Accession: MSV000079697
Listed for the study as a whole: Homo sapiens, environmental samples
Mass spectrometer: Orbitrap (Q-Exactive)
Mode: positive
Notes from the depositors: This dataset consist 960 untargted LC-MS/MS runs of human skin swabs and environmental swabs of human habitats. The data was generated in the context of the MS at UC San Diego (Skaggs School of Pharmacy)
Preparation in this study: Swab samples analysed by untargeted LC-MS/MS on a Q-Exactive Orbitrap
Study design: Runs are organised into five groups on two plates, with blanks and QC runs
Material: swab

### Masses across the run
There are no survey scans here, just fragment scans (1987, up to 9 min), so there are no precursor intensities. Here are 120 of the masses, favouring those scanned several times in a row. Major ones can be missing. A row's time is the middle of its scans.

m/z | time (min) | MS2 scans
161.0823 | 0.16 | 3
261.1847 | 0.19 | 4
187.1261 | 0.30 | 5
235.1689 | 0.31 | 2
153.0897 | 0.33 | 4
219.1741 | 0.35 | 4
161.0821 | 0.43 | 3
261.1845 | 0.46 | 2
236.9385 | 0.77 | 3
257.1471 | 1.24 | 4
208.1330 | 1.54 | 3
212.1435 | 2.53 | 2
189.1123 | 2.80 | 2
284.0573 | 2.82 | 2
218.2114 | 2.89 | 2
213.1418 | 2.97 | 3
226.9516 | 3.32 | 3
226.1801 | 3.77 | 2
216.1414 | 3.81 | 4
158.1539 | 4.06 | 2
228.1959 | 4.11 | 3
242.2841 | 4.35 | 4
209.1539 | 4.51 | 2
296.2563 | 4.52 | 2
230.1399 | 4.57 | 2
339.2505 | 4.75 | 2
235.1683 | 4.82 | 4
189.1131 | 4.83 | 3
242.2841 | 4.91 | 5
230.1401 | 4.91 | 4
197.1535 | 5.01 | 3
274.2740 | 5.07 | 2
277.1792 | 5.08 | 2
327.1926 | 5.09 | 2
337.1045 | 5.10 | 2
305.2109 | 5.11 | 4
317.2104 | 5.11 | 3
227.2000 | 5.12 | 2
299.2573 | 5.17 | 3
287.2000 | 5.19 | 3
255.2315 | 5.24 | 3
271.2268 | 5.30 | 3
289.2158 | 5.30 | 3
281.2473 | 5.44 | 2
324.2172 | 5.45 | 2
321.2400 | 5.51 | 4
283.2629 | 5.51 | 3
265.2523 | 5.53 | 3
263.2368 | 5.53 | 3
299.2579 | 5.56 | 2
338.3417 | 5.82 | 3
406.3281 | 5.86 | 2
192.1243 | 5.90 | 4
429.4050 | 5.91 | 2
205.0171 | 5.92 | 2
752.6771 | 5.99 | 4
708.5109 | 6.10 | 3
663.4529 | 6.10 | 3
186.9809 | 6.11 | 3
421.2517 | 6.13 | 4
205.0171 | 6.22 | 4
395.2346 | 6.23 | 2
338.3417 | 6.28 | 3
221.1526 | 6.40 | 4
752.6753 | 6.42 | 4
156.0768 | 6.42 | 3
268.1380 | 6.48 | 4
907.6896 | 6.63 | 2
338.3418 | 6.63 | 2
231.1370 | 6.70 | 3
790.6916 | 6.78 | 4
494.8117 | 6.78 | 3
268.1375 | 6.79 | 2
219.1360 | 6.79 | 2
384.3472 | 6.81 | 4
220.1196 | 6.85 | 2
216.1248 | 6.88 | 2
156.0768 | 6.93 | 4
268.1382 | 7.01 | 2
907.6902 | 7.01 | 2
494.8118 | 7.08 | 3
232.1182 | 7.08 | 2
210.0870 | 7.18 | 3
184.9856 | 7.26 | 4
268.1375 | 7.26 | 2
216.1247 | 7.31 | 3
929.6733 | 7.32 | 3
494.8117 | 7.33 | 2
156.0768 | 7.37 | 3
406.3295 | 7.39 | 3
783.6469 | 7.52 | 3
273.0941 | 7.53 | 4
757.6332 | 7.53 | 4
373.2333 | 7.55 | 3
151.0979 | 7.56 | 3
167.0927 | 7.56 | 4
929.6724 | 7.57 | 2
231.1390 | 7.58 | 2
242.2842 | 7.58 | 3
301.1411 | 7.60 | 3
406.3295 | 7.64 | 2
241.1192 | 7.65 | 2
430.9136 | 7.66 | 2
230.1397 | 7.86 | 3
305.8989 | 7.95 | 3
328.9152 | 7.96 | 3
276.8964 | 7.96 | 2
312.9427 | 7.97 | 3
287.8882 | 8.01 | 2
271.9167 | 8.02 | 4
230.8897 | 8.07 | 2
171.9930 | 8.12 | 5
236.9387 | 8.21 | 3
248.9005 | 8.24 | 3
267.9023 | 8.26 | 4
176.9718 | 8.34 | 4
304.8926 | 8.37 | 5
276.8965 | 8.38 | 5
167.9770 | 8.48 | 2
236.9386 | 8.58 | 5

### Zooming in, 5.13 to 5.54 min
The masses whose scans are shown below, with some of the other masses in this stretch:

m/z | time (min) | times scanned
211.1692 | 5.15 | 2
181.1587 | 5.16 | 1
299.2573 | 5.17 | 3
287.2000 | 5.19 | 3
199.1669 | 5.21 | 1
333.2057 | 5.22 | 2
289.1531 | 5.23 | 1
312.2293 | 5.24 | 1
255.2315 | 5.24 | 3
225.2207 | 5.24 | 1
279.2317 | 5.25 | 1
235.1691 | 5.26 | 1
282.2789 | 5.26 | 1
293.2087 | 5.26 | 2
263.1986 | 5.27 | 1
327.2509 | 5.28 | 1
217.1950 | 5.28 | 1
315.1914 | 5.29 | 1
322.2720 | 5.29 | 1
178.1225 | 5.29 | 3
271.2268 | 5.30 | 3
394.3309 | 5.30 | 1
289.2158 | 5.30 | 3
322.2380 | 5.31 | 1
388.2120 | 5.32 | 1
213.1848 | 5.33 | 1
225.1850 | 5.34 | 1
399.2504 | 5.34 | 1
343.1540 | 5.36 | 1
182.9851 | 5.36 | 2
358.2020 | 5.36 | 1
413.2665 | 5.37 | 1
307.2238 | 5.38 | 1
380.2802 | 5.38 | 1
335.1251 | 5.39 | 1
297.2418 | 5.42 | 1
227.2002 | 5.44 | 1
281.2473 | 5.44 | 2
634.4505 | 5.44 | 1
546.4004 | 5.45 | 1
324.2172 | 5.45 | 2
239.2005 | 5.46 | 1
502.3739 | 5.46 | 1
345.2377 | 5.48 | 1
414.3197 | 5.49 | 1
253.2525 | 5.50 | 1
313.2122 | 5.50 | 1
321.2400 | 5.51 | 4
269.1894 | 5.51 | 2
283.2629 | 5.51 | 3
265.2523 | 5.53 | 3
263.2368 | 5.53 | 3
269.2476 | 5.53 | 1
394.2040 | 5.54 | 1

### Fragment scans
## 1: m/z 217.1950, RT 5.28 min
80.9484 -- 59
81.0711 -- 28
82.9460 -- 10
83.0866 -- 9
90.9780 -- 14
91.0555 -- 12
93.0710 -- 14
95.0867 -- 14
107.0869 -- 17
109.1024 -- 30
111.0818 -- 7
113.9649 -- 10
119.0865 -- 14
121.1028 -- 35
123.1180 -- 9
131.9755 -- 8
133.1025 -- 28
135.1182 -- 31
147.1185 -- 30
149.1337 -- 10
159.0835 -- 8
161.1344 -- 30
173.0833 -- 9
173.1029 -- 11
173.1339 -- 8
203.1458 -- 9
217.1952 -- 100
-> Composition C16H25+; not identified further. A better scan would help confirm this.

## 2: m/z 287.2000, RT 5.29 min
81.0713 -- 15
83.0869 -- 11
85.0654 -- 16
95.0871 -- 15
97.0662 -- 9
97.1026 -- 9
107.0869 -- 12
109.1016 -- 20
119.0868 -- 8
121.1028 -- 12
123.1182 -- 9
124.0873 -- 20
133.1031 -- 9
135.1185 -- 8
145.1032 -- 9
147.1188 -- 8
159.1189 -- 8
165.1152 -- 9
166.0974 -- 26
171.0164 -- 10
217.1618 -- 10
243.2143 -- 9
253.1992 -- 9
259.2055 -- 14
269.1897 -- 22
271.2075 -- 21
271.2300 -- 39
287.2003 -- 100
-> Ion formula probably C19H27O2+. A better scan would help confirm this.

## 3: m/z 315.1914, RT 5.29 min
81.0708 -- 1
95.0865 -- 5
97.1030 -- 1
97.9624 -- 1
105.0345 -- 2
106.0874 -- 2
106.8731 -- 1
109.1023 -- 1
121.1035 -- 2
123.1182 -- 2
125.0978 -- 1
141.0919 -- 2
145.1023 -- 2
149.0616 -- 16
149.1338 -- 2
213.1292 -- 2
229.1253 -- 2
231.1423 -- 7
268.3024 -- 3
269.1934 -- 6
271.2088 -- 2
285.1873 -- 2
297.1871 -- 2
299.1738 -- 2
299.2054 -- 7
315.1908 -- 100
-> Ion formula probably C15H27N2O5+. The call may need more than this one scan.

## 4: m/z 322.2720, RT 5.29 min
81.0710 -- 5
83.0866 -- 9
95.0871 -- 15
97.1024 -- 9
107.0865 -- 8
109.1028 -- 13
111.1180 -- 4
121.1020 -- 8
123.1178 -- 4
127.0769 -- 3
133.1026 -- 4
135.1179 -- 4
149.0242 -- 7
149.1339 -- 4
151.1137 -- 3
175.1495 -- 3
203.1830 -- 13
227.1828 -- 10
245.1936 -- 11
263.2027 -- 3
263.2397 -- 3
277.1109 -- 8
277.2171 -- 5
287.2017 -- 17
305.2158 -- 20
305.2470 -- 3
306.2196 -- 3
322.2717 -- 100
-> Mass differences fit NH3 to 305.2470. Small ions: 121.1020 C9H13+, 107.0865 C8H11+, 83.0866 C6H11+.

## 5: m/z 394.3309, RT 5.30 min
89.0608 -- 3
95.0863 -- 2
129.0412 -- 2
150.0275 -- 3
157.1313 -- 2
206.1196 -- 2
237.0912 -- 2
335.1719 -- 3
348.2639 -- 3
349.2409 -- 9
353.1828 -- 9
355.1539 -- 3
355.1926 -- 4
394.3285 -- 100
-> Small ions: 95.0863 C7H11+, 89.0608 C4H9O2+. Possible markers: 89.0608 (polyethylene glycol unit).

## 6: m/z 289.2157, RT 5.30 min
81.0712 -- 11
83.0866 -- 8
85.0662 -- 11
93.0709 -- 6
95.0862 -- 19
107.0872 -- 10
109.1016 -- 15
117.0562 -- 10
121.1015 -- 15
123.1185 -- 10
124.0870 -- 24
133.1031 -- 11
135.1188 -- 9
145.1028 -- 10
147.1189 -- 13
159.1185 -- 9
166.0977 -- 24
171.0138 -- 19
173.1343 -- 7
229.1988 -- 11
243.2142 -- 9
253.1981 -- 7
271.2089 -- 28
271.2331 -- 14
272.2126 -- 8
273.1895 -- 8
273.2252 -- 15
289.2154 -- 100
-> Small ions: 121.1015 C9H13+, 109.1016 C8H13+, 95.0862 C7H11+, 93.0709 C7H9+.

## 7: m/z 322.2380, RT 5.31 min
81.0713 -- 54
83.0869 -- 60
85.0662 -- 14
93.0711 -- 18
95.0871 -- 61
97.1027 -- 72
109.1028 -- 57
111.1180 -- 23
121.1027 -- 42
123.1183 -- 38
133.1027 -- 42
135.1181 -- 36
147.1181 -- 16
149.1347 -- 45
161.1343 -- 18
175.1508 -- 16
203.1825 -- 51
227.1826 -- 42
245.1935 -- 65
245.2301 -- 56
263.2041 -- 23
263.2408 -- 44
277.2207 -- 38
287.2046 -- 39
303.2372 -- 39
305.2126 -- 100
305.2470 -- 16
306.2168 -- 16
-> Ion formula probably C19H32NO3+. Another ion of the same compound would help confirm this.

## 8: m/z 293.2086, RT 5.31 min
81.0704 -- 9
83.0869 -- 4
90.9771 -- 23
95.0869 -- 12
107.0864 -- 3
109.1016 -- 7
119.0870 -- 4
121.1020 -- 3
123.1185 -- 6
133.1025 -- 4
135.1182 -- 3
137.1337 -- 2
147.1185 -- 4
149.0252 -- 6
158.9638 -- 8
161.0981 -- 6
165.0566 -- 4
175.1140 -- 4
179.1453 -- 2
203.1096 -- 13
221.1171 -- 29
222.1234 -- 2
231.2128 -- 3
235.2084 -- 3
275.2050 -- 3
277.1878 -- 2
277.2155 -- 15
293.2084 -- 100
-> Ion formula probably C16H30NaO3+. Another ion of the same compound would help confirm this.

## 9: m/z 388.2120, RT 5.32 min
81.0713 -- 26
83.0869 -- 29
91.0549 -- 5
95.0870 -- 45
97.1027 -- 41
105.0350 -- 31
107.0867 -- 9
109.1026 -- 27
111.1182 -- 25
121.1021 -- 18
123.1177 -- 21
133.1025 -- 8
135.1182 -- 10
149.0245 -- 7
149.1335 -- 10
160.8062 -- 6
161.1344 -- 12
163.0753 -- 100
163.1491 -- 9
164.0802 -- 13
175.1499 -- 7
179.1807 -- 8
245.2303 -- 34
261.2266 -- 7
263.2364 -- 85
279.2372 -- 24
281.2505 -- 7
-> Composition C22H30NO5+; not identified further. A better scan would help confirm this.

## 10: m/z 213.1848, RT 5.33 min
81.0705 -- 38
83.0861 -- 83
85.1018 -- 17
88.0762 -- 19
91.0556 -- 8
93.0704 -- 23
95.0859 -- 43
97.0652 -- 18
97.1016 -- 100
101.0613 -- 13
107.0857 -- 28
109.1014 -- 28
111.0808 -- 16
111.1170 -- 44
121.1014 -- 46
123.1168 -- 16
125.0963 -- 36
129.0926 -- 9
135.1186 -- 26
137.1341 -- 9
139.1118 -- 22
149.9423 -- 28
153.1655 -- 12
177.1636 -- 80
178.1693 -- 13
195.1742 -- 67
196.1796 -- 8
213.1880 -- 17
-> [M+H]+ of C13H24O2; a weak lead is delta-Tridecalactone, CCCCCCCCC1CCCC(=O)O1 or something close to it. Likely class: Lactones.
Fragment ions: 81.0705 = C6H9+; 83.0861 = C6H11+; 85.1018 = C6H13+; 93.0704 = C7H9+; 95.0859 = C7H11+; 97.0652 = C6H9O+; 97.1016 = C7H13+; 107.0857 = C8H11+; 109.1014 = C8H13+; 111.0808 = C7H11O+; 111.1170 = C8H15+; 123.1168 = C9H15+ loss of C4H10O2; 125.0963 = C8H13O+ loss of C5H12O; 139.1118 = C9H15O+ loss of C4H10O; 177.1636 = C13H21+ loss of 2 H2O; 195.1742 = C13H23O+ loss of H2O; 213.1880 = precursor

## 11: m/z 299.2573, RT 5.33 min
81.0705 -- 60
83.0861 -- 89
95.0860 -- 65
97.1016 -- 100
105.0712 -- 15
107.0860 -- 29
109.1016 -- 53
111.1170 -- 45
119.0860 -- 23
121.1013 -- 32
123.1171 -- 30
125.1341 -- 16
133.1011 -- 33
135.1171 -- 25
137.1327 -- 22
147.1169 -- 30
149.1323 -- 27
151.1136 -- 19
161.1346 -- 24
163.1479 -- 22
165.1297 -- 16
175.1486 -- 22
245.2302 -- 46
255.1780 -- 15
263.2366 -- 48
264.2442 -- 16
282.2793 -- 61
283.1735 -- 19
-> Likely formula C18H34O3 ([M+H]+, ion C18H35O3+).
Fragment ions: 81.0705 = C6H9+; 83.0861 = C6H11+; 95.0860 = C7H11+; 97.1016 = C7H13+; 105.0712 = C8H9+; 107.0860 = C8H11+; 109.1016 = C8H13+; 111.1170 = C8H15+; 119.0860 = C9H11+; 121.1013 = C9H13+; 123.1171 = C9H15+; 133.1011 = C10H13+; 135.1171 = C10H15+; 137.1327 = C10H17+; 147.1169 = C11H15+; 149.1323 = C11H17+; 163.1479 = C12H19+; 263.2366 = C18H31O+ loss of 2 H2O
Chance of each structure for C18H34O3 [M+H]+: FA 18:1+1O, CCCCCCCCC1OC1CCCCCCCC(=O)O, p=0.30; 10-Oxooctadecanoic acid, CCCCCCCCC(=O)CCCCCCCCC(=O)O, p=0.05; 12-Oxooctadecanoic acid, CCCCCCC(=O)CCCCCCCCCCC(=O)O, p=0.04; something else, p=0.61

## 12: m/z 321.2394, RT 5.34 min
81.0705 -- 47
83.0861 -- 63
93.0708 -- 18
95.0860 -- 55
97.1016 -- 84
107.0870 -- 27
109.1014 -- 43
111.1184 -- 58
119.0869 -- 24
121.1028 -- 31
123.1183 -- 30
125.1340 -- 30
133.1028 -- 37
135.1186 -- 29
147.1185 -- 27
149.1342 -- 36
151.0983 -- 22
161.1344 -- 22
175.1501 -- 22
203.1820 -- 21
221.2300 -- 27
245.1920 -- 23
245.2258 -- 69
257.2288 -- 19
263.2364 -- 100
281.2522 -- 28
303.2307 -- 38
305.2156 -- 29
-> Mass differences fit H2O to 303.2307. Small ions: 151.0983 C7H11N4+, 109.1014 C8H13+, 97.1016 C7H13+, 95.0860 C7H11+, 93.0708 C7H9+, 83.0861 C6H11+, 81.0705 C6H9+.

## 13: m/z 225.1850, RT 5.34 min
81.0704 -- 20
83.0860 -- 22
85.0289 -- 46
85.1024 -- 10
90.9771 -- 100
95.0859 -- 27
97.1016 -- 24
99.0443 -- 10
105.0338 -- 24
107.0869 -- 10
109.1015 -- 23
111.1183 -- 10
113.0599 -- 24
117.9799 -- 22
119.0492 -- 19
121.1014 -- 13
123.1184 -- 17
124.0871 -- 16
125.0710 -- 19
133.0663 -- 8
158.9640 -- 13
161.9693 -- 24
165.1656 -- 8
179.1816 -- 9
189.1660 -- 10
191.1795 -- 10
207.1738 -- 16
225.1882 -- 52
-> Small ions: 121.1014 C9H13+, 109.1015 C8H13+, 99.0443 C5H7O2+, 97.1016 C7H13+, 95.0859 C7H11+, 85.0289 C4H5O2+, 83.0860 C6H11+, 81.0704 C6H9+.

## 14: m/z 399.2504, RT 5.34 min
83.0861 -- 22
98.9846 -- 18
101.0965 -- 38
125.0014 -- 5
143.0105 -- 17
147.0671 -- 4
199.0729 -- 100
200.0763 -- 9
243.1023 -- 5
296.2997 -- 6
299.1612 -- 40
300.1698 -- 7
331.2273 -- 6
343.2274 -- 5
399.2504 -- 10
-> Likely Tri(butoxyethyl)phosphate, CCCCOCCOP(=O)(OCCOCCCC)OCCOCCCC (C18H39O7P, [M+H]+). Likely class: Organic phosphoric acids and derivatives.
Fragment ions: 83.0861 = C6H11+; 98.9846 = H4O4P+; 101.0965 = C6H13O+ (piece *CCOCCCC); 143.0105 = C2H8O5P+; 199.0729 = C6H16O5P+; 399.2504 = precursor
Chance of each structure for C18H39O7P [M+H]+: Tri(butoxyethyl)phosphate, CCCCOCCOP(=O)(OCCOCCCC)OCCOCCCC, p=0.89; something else, p=0.11

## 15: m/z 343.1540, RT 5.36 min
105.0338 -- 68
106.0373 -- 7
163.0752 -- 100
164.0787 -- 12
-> [M+H]+ of C20H22O5; best candidate, uncertain: Di(propylene glycol) dibenzoate, CC(COCC(C)OC(=O)c1ccccc1)OC(=O)c1ccccc1. Likely class: Benzene and substituted derivatives.
Fragment ions: 105.0338 = C7H5O+; 163.0752 = C10H11O2+
Chance of each structure for C20H22O5 [M+H]+: Di(propylene glycol) dibenzoate, CC(COCC(C)OC(=O)c1ccccc1)OC(=O)c1ccccc1, p=0.61; 2-(2-benzoyloxypropoxy)propyl benzoate, CC(COC(=O)c1ccccc1)OCC(C)OC(=O)c1ccccc1, p=0.11; 3-(3-benzoyloxypropoxy)propyl benzoate, O=C(OCCCOCCCOC(=O)c1ccccc1)c1ccccc1, p=0.10; 2-(1-benzoyloxypropan-2-yloxy)propyl benzoate, CC(COC(=O)c1ccccc1)OC(C)COC(=O)c1ccccc1, p=0.09; something else, p=0.09

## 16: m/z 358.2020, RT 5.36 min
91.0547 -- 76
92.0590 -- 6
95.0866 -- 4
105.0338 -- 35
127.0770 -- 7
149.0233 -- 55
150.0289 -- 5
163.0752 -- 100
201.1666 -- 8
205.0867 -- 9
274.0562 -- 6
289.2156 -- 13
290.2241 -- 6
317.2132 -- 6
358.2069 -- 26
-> Ion formula probably C21H28NO4+.
Fragment ions: 91.0547 = C7H7+; 105.0338 = C7H5O+; 149.0233 = C8H5O3+; 163.0752 = C10H11O2+; 205.0867 = C12H13O3+

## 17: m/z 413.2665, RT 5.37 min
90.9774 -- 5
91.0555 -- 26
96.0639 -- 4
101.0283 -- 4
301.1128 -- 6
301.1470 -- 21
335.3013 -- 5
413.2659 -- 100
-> Likely formula C24H38O4 ([M+Na]+, ion C24H38NaO4+).

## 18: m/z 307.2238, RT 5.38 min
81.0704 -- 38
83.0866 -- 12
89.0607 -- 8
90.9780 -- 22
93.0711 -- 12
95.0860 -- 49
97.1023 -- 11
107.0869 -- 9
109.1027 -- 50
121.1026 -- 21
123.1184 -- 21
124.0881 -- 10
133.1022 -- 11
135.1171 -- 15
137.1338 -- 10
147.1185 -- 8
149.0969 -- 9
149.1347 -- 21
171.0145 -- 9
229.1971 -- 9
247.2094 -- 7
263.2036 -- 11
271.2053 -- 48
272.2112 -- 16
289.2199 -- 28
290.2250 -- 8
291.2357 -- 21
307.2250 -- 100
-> Likely formula C17H32O3 ([M+Na]+, ion C17H32NaO3+).

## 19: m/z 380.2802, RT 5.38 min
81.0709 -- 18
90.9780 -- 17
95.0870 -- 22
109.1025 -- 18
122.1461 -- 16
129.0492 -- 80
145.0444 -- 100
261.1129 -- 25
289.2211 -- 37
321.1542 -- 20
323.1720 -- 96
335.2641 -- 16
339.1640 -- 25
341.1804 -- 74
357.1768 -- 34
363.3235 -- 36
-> Composition C22H38NO4+; not identified further. A better scan would help confirm this. Some main peaks are unassigned, so the spectrum may be mixed.

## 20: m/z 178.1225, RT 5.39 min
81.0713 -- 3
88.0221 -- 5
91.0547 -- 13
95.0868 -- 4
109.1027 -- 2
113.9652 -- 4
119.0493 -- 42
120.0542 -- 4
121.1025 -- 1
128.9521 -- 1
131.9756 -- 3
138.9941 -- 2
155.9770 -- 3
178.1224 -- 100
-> Composition C11H16NO+; not identified further. A better scan would help confirm this.
Fragment ions: 91.0547 = C7H7+ loss of C4H9NO; 95.0868 = C7H11+ loss of C4H5NO; 119.0493 = C8H7O+ loss of C3H9N; 178.1224 = precursor

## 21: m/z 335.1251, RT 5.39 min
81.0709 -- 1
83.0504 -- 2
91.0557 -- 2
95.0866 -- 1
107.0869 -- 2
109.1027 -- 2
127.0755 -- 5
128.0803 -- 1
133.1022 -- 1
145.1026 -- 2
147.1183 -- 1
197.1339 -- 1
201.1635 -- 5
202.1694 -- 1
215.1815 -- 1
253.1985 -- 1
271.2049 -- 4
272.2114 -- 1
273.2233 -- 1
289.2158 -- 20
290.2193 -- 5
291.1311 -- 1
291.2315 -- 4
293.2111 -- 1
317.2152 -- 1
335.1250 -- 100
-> Composition C19H20NaO4+; not identified further. Another ion of the same compound would help confirm this.

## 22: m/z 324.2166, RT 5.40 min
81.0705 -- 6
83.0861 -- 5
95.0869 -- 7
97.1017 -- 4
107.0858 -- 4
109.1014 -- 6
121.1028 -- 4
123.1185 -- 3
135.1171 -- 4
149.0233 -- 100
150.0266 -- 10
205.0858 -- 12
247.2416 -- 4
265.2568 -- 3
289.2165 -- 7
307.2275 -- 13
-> Likely formula C18H26O4 ([M+NH4]+, ion C18H30NO4+). Likely class: Benzene and substituted derivatives.
Fragment ions: 81.0705 = C6H9+; 83.0861 = C6H11+; 97.1017 = C7H13+; 107.0858 = C8H11+; 109.1014 = C8H13+; 149.0233 = C8H5O3+
Chance of each structure for C18H26O4 [M+NH4]+: 1-O-butyl 2-O-hexyl benzene-1,2-dicarboxylate, CCCCCCOC(=O)c1ccccc1C(=O)OCCCC, p=0.11; something else, p=0.89

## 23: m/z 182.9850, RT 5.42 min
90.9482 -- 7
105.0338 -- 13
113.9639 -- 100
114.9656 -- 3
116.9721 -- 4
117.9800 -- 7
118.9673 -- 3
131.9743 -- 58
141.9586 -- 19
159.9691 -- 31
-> Reads as inorganic or metal-containing ion.

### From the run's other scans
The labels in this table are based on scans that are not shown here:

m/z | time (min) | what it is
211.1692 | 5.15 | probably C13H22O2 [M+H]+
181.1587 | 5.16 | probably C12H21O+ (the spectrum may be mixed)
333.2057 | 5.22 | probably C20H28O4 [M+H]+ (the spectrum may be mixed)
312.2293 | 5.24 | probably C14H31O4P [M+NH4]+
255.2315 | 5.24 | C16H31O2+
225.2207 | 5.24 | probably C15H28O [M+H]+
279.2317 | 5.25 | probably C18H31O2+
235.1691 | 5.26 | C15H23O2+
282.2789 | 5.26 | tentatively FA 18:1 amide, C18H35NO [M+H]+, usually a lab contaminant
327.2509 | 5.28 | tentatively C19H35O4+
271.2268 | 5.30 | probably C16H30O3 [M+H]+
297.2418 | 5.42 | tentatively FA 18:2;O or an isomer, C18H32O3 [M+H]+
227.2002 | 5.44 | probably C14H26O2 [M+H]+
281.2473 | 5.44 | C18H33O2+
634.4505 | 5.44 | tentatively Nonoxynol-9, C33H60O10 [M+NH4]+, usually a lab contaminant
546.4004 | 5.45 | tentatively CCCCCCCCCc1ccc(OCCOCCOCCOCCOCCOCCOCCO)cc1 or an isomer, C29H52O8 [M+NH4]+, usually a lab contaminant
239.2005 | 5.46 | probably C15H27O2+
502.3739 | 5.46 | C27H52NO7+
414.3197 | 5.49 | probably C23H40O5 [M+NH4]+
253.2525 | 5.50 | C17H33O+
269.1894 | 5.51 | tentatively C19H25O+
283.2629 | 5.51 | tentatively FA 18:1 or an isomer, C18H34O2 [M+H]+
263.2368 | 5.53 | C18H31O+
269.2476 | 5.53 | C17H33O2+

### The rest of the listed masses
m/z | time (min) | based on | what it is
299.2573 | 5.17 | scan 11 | probably C18H34O3 [M+H]+
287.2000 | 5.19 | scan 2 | tentatively C19H27O2+
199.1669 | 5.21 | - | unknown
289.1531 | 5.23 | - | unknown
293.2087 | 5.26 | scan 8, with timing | probably [M+Na]+ of the molecule that gives 271.2268 (C16H30O3)
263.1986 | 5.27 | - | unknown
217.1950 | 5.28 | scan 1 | probably C16H25+
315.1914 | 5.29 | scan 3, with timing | tentatively C15H27N2O5+, though it may just be [M+2Na-H]+ of the molecule that gives 271.2268 (C16H30O3)
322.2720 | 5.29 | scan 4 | unknown
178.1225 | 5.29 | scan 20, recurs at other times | probably C11H16NO+ (perhaps background, or a peak's tail)
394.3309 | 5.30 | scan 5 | unknown
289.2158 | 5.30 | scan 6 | unknown
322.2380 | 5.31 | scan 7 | tentatively C19H32NO3+
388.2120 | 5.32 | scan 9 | probably C22H30NO5+
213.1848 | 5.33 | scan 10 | tentatively delta-Tridecalactone or an isomer, C13H24O2 [M+H]+
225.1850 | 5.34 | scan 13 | unknown
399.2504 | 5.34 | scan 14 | likely Tri(butoxyethyl)phosphate, C18H39O7P [M+H]+, usually a lab contaminant
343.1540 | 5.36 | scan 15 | tentatively Di(propylene glycol) dibenzoate, C20H22O5 [M+H]+, usually a lab contaminant
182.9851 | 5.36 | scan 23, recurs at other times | probably an inorganic or metal-containing ion (perhaps background, or a peak's tail)
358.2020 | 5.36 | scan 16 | tentatively C21H28NO4+
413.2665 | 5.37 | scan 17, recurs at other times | probably C24H38O4 [M+Na]+ (perhaps background, or a peak's tail)
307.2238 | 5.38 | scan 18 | probably C17H32O3 [M+Na]+
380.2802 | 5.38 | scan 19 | probably C22H38NO4+ (the spectrum may be mixed)
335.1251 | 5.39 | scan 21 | probably C19H20NaO4+
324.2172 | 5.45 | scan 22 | probably C18H26O4 [M+NH4]+
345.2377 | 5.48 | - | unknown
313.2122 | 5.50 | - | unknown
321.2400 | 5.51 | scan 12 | unknown
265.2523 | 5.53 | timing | probably [M+H-H2O]+ of the molecule that gives 283.2629 (tentatively FA 18:1 or an isomer)
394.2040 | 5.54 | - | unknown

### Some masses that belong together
- At 5.30 min, 2 masses probably come from one molecule, C16H30O3: 271.2268 [M+H]+ and 293.2087 [M+Na]+.
- At 5.51 min, 2 masses probably come from one molecule, tentatively FA 18:1 or an isomer (C18H34O2): 283.2629 [M+H]+ and 265.2523 [M+H-H2O]+.